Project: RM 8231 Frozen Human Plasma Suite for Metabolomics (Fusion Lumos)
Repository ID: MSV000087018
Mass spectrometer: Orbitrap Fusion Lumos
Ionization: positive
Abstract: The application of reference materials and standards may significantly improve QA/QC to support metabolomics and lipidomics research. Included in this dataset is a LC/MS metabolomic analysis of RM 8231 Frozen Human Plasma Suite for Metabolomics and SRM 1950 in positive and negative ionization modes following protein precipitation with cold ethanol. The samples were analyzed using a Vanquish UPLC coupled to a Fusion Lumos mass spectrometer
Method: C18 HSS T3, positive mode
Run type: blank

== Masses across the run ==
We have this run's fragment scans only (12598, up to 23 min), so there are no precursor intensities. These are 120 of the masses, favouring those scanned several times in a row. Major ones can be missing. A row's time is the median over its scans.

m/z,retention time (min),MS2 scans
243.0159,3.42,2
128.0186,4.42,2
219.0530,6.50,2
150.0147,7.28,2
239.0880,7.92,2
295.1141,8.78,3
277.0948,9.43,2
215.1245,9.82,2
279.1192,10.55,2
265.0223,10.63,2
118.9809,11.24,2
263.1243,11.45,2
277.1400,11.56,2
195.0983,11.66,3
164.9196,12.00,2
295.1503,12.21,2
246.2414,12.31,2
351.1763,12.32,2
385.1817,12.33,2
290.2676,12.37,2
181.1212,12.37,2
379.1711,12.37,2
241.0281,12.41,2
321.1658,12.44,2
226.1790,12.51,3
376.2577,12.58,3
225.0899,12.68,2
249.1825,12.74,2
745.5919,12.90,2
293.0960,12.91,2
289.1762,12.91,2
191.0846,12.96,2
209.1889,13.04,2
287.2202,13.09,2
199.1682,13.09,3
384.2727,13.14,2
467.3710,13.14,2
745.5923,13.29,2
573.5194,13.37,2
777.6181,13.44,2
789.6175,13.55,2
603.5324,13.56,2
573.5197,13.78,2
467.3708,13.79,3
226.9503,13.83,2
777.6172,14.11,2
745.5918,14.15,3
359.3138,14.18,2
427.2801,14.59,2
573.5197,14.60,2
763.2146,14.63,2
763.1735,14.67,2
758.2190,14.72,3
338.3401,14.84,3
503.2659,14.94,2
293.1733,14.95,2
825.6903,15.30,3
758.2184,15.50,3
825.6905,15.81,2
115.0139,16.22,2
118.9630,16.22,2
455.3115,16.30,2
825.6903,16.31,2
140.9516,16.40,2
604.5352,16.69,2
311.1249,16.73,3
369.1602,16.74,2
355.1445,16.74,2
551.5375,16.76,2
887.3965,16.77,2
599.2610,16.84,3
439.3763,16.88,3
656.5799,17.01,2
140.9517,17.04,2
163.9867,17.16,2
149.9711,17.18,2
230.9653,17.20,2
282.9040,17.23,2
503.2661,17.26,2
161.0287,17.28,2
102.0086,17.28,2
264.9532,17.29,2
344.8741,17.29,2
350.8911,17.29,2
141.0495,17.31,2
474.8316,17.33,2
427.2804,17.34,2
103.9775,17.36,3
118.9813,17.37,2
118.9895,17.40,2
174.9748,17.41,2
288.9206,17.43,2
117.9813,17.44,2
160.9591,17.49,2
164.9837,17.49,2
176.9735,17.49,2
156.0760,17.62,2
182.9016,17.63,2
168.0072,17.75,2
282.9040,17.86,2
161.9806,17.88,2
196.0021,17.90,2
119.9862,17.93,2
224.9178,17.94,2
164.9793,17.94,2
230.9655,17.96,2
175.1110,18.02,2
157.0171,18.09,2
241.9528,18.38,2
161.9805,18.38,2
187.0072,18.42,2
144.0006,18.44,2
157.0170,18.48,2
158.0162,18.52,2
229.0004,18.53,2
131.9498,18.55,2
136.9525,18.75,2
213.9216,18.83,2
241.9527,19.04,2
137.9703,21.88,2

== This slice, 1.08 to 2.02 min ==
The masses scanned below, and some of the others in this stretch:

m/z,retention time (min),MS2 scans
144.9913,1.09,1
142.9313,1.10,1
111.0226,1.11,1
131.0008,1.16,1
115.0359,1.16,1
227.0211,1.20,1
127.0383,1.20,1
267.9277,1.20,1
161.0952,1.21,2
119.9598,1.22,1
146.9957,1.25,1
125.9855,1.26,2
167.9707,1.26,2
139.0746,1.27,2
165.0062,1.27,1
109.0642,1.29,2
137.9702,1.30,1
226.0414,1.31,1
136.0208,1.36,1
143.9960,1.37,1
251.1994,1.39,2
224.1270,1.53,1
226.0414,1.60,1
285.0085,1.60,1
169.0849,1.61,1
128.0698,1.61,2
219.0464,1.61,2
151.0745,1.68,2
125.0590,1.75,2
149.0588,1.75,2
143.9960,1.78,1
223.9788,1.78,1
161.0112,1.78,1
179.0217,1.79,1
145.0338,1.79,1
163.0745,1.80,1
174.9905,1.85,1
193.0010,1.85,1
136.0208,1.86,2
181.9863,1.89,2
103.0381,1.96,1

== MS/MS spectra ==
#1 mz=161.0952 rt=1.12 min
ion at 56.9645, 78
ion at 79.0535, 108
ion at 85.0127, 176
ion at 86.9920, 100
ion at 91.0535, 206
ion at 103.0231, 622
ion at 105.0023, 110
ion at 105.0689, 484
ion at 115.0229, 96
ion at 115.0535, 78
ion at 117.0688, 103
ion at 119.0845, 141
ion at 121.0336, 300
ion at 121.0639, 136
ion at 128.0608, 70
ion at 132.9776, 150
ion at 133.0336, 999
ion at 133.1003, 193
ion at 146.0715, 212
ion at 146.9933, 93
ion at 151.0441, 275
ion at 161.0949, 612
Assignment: The ion is C11H13O+. Much of the strong signal is not assigned to this ion.

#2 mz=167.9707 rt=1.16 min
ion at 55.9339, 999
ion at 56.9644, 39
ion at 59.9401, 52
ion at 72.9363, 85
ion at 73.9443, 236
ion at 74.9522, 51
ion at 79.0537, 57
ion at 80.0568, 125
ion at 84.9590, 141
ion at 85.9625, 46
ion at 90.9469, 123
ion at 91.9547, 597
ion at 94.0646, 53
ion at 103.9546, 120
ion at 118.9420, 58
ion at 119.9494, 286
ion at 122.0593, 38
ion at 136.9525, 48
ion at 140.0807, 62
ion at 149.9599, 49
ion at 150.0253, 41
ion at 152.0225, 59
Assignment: Likely inorganic or metal-containing ion.

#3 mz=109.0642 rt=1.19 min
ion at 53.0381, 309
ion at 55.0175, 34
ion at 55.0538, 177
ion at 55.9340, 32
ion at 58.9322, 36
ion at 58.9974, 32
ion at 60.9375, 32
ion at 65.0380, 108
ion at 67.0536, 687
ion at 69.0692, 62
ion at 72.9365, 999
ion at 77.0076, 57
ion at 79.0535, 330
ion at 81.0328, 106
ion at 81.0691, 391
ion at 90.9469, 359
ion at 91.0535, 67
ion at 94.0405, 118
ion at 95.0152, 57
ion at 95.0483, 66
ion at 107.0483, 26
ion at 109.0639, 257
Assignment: C7H9O+; most likely C7H8O as [M+H]+. No structure assigned.
Peaks: m/z 53.0381 C4H5+ loss of C3H4O; m/z 55.0538 C4H7+ loss of C3H2O; m/z 65.0380 C5H5+ loss of C2H4O; m/z 67.0536 C5H7+ loss of C2H2O; m/z 79.0535 C6H7+ loss of CH2O; m/z 81.0328 C5H5O+ loss of C2H4; m/z 81.0691 C6H9+ loss of CO; m/z 91.0535 C7H7+ loss of H2O; m/z 94.0405 C6H6O+•; m/z 95.0483 C6H7O+ loss of CH2; m/z 109.0639 C7H9O+ (precursor)

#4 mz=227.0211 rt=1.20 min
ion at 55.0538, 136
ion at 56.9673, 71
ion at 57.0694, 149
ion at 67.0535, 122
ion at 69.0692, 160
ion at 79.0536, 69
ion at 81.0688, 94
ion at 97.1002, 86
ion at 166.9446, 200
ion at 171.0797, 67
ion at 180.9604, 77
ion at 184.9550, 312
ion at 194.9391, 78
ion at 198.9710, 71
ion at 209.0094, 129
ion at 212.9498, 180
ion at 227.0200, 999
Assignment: Precursor loses H2O to 209.0094. Small ions: 79.0536 C6H7+, 69.0692 C5H9+, 67.0535 C5H7+, 57.0694 C4H9+, 55.0538 C4H7+.

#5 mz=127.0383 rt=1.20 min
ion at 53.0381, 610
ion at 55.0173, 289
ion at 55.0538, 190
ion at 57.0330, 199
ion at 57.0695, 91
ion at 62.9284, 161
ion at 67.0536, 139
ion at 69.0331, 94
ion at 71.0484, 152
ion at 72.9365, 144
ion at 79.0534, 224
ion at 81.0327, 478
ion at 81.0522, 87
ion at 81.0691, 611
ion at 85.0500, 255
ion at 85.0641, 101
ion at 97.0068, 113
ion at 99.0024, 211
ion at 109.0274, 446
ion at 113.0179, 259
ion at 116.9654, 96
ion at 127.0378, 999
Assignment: The ion is C6H7O3+.
Peaks: m/z 53.0381 C4H5+ loss of C2H2O3; m/z 55.0173 C3H3O+ loss of C3H4O2; m/z 55.0538 C4H7+ loss of C2O3; m/z 57.0330 C3H5O+ loss of C3H2O2; m/z 69.0331 C4H5O+ loss of C2H2O2; m/z 71.0484 C4H7O+ loss of C2O2; m/z 81.0327 C5H5O+ loss of CH2O2; m/z 109.0274 C6H5O2+ loss of H2O; m/z 127.0378 C6H7O3+ (precursor)

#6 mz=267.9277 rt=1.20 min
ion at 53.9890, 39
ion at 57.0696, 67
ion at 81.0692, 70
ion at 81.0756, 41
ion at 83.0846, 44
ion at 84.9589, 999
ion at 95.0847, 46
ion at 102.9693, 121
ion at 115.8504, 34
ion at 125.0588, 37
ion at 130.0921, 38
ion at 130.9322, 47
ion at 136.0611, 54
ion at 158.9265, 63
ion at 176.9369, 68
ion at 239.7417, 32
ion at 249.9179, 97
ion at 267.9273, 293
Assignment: Likely inorganic or metal-containing ion.

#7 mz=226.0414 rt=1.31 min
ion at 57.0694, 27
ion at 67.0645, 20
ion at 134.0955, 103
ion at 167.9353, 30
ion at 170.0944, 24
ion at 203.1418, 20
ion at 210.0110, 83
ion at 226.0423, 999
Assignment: Unassigned.

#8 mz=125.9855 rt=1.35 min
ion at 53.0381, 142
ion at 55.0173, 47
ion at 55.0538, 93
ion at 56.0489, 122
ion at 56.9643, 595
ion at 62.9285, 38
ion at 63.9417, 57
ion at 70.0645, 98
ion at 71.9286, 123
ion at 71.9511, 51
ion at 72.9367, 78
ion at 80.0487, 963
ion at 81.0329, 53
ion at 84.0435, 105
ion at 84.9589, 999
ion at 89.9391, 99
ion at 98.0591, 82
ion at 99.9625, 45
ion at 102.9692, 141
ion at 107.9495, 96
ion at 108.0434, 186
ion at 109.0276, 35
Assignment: No annotation.

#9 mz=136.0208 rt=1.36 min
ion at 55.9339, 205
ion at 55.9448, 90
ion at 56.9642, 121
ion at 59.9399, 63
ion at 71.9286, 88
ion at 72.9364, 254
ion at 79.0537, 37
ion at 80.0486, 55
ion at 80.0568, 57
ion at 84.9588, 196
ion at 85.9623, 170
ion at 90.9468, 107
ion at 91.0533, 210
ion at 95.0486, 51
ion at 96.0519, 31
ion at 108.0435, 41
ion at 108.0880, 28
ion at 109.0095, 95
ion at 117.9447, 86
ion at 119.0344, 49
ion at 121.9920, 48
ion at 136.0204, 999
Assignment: Tentative composition C7H6NS+. This spectrum alone may not be enough to confirm it.

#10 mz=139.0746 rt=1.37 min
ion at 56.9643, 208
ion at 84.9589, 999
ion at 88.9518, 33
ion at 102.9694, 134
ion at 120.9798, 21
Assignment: Tentative composition C8H11O2+. Much of the strong signal is not assigned to this ion.

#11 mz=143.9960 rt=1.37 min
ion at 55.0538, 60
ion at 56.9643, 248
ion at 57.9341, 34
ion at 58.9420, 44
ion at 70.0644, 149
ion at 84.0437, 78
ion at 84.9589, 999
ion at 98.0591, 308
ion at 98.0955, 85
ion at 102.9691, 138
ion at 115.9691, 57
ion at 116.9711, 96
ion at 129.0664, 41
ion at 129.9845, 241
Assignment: Unknown.

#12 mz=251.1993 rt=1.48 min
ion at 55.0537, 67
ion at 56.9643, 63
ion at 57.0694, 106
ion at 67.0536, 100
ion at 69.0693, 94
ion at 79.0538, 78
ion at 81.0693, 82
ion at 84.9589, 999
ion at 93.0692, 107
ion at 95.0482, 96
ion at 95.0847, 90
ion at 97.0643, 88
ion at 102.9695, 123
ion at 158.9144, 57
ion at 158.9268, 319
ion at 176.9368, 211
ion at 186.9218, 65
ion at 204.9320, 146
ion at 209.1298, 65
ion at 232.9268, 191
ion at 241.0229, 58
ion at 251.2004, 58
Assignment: Tentative composition C16H27O2+. This spectrum alone may not be enough to confirm it. Much of the strong signal is not assigned to this ion.

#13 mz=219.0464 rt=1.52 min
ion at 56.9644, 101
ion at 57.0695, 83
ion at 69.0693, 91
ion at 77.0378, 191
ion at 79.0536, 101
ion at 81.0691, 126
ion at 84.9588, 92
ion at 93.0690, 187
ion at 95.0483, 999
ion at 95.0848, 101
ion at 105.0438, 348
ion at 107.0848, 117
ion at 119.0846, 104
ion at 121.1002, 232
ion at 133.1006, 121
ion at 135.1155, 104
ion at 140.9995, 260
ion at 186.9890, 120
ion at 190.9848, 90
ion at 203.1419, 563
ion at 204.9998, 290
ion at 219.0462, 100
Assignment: Diphenylsulfone, O=S(=O)(c1ccccc1)c1ccccc1; C12H10O2S, [M+H]+. No standard was run.

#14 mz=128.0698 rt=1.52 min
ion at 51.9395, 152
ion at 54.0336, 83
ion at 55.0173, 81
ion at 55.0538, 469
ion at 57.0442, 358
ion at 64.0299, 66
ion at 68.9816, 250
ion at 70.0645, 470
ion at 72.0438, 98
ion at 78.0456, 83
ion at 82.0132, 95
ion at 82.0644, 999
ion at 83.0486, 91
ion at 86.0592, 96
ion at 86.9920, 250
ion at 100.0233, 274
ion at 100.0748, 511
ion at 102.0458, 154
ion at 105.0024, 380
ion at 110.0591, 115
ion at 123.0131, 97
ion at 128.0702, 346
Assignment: Precursor loses H2O to 110.0591, CO to 100.0748, CH2O2 to 82.0644. Ranked ion formulas (unconfirmed): C6H10NO2+ 0.78. If right, neutral C6H9NO2, [M+H]+. If C6H10NO2+: fragment formulas: 110.0591 C6H8NO+, 100.0748 C5H10NO+, 86.0592 C4H8NO+, 83.0486 C5H7O+, 82.0644 C5H8N+, 72.0438 C3H6NO+, 70.0645 C4H8N+, 55.0538 C4H7+, 55.0173 C3H3O+, 54.0336 C3H4N+.

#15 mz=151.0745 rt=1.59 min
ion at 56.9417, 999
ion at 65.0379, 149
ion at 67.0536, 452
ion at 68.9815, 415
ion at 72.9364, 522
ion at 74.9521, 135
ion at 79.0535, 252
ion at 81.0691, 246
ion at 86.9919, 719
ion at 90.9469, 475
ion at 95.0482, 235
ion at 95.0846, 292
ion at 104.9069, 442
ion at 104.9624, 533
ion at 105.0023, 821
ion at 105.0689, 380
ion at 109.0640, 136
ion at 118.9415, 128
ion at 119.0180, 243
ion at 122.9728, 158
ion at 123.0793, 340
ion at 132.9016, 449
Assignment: Tentative composition C9H11O2+. A better scan would help confirm this. Much of the strong signal is not assigned to this ion.

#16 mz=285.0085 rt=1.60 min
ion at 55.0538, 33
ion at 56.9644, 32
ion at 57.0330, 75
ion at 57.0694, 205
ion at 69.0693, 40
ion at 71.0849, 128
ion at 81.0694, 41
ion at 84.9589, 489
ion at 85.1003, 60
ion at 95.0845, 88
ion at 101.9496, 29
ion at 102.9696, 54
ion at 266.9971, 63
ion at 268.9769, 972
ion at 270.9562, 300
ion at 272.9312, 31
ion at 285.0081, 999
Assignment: Small ions: 71.0849 C5H11+, 57.0694 C4H9+, 57.0330 C3H5O+.

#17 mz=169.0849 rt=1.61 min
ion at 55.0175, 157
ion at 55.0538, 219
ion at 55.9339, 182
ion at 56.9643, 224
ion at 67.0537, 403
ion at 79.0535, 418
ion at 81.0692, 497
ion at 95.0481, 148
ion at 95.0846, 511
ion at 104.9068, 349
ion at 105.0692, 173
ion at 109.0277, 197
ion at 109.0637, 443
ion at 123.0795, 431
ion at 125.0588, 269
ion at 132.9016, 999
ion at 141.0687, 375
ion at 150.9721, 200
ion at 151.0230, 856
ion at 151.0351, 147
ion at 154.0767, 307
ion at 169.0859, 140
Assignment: The ion is C9H13O3+.

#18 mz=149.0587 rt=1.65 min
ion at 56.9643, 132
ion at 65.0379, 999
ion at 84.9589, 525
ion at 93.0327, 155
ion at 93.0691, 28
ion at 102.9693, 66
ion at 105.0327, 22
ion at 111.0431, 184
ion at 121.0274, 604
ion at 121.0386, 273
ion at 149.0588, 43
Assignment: Tentative composition C9H9O2+.
Possible structures for C9H10O3 [M+H-H2O]+ (probability): 4-ethoxybenzoic acid, CCOc1ccc(C(=O)O)cc1: 0.13; Ethyl salicylate, CCOC(=O)c1ccccc1O: 0.05; 2-Ethoxybenzoic acid, CCOc1ccccc1C(=O)O: 0.04; other: 0.78
Peaks: m/z 65.0379 C5H5+ loss of C4H4O2; m/z 93.0327 C6H5O+ loss of C3H4O; m/z 111.0431 C6H7O2+ loss of C3H2; m/z 121.0274 C7H5O2+ loss of C2H4; m/z 149.0588 C9H9O2+ (precursor)

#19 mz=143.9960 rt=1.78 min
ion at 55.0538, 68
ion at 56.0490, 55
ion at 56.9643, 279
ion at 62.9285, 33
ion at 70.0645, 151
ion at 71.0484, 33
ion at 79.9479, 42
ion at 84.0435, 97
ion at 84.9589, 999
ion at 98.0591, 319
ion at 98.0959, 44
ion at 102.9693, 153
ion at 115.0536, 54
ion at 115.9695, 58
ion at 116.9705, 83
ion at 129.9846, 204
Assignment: No confident match or formula.

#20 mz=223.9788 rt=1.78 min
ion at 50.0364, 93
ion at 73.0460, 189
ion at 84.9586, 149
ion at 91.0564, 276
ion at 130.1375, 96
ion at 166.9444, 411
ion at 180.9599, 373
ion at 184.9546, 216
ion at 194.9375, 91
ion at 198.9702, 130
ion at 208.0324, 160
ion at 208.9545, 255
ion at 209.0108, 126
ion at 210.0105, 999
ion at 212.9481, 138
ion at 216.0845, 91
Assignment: Likely inorganic or metal-containing ion.

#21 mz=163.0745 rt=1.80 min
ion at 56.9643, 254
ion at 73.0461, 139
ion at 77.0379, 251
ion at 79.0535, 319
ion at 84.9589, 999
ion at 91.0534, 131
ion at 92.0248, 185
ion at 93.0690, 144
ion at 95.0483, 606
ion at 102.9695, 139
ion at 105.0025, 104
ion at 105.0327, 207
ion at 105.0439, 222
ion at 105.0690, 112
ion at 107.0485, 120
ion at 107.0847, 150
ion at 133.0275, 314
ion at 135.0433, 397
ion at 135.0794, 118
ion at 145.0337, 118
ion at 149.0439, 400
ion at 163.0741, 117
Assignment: The ion is C10H11O2+.
Possible structures (probability): Allyl benzoate, C=CCOC(=O)c1ccccc1 as [M+H]+: 0.08; Ethyl 2-methoxybenzoate, CCOC(=O)c1ccccc1OC as [M+H-H2O]+: 0.06; other: 0.86
Peaks: m/z 77.0379 C6H5+ loss of C4H6O2; m/z 79.0535 C6H7+ loss of C4H4O2; m/z 91.0534 C7H7+ loss of C3H4O2; m/z 92.0248 C6H4O+•; m/z 93.0690 C7H9+ loss of C3H2O2; m/z 95.0483 C6H7O+ loss of C4H4O; m/z 105.0327 C7H5O+ loss of C3H6O; m/z 105.0690 C8H9+ loss of C2H2O2; m/z 107.0485 C7H7O+ loss of C3H4O; m/z 107.0847 C8H11+ loss of C2O2; m/z 133.0275 C8H5O2+ loss of C2H6; m/z 135.0433 C8H7O2+ loss of C2H4; m/z 135.0794 C9H11O+ loss of CO; m/z 163.0741 C10H11O2+ (precursor)

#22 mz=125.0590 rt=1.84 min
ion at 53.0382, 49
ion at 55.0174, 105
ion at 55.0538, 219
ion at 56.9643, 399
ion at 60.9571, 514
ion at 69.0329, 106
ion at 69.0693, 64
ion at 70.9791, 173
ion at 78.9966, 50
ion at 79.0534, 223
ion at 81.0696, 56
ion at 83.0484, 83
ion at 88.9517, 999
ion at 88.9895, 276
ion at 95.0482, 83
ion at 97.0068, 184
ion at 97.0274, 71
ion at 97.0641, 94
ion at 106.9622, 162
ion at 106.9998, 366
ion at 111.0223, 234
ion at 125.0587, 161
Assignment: Tentative composition C7H9O2+. A better scan would help confirm this. Much of the strong signal is not assigned to this ion.

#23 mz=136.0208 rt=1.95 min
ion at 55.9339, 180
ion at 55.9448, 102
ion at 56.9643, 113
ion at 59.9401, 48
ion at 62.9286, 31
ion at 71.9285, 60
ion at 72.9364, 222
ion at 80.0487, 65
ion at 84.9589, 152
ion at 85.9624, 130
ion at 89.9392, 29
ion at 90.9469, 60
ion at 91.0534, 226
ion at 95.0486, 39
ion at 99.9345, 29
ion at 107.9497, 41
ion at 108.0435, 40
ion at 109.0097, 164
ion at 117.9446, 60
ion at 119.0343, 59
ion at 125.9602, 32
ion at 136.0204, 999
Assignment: The ion is C7H6NS+.

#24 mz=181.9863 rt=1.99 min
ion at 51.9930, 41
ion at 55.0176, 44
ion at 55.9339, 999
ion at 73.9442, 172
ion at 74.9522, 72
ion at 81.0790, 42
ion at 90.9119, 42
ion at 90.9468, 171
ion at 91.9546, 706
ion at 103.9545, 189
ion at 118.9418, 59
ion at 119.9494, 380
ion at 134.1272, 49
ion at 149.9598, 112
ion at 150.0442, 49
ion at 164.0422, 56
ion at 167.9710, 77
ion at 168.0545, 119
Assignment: Likely inorganic or metal-containing ion.

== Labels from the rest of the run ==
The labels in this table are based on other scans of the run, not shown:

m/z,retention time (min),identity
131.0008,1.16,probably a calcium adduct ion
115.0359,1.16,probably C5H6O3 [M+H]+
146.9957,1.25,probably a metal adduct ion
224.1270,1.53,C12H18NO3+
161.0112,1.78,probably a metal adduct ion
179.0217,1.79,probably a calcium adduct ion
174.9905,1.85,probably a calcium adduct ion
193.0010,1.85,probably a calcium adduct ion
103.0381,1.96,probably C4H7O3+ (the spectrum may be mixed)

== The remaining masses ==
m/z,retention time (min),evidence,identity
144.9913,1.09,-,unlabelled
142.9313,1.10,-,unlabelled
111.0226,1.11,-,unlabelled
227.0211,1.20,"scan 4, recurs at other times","unlabelled (perhaps background, or a peak's tail)"
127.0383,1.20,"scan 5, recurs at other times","C6H7O3+ (perhaps background, or a peak's tail)"
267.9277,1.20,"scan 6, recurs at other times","probably an inorganic or metal-containing ion (perhaps background, or a peak's tail)"
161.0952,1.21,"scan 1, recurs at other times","probably C11H13O+ (the spectrum may be mixed) (perhaps background, or a peak's tail)"
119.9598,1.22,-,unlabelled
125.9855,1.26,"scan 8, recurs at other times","unlabelled (perhaps background, or a peak's tail)"
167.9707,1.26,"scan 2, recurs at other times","probably an inorganic or metal-containing ion (perhaps background, or a peak's tail)"
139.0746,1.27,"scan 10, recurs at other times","tentatively C8H11O2+ (the spectrum may be mixed) (perhaps background, or a peak's tail)"
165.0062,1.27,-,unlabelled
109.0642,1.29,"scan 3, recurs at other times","probably C7H8O [M+H]+ (perhaps background, or a peak's tail)"
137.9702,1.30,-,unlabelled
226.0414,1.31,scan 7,unlabelled
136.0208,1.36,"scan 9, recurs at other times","tentatively C7H6NS+ (perhaps background, or a peak's tail)"
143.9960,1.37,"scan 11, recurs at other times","unlabelled (perhaps background, or a peak's tail)"
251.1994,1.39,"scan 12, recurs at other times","tentatively C16H27O2+ (the spectrum may be mixed) (perhaps background, or a peak's tail)"
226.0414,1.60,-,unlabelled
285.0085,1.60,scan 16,unlabelled
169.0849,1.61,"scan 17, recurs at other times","probably C9H13O3+ (perhaps background, or a peak's tail)"
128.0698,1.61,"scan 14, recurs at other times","unlabelled (perhaps background, or a peak's tail)"
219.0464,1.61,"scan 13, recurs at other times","likely Diphenylsulfone, C12H10O2S [M+H]+, usually a lab contaminant (perhaps background, or a peak's tail)"
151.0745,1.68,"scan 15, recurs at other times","tentatively C9H11O2+ (the spectrum may be mixed) (perhaps background, or a peak's tail)"
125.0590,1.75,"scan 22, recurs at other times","tentatively C7H9O2+ (the spectrum may be mixed) (perhaps background, or a peak's tail)"
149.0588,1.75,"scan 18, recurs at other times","tentatively C9H9O2+ (perhaps background, or a peak's tail)"
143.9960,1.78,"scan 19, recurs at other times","unlabelled (perhaps background, or a peak's tail)"
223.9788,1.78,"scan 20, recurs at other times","probably an inorganic or metal-containing ion (perhaps background, or a peak's tail)"
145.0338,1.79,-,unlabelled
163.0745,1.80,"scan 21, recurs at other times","C10H11O2+ (perhaps background, or a peak's tail)"
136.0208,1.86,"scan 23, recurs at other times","probably C7H6NS+ (perhaps background, or a peak's tail)"
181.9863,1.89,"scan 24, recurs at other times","probably an inorganic or metal-containing ion (perhaps background, or a peak's tail)"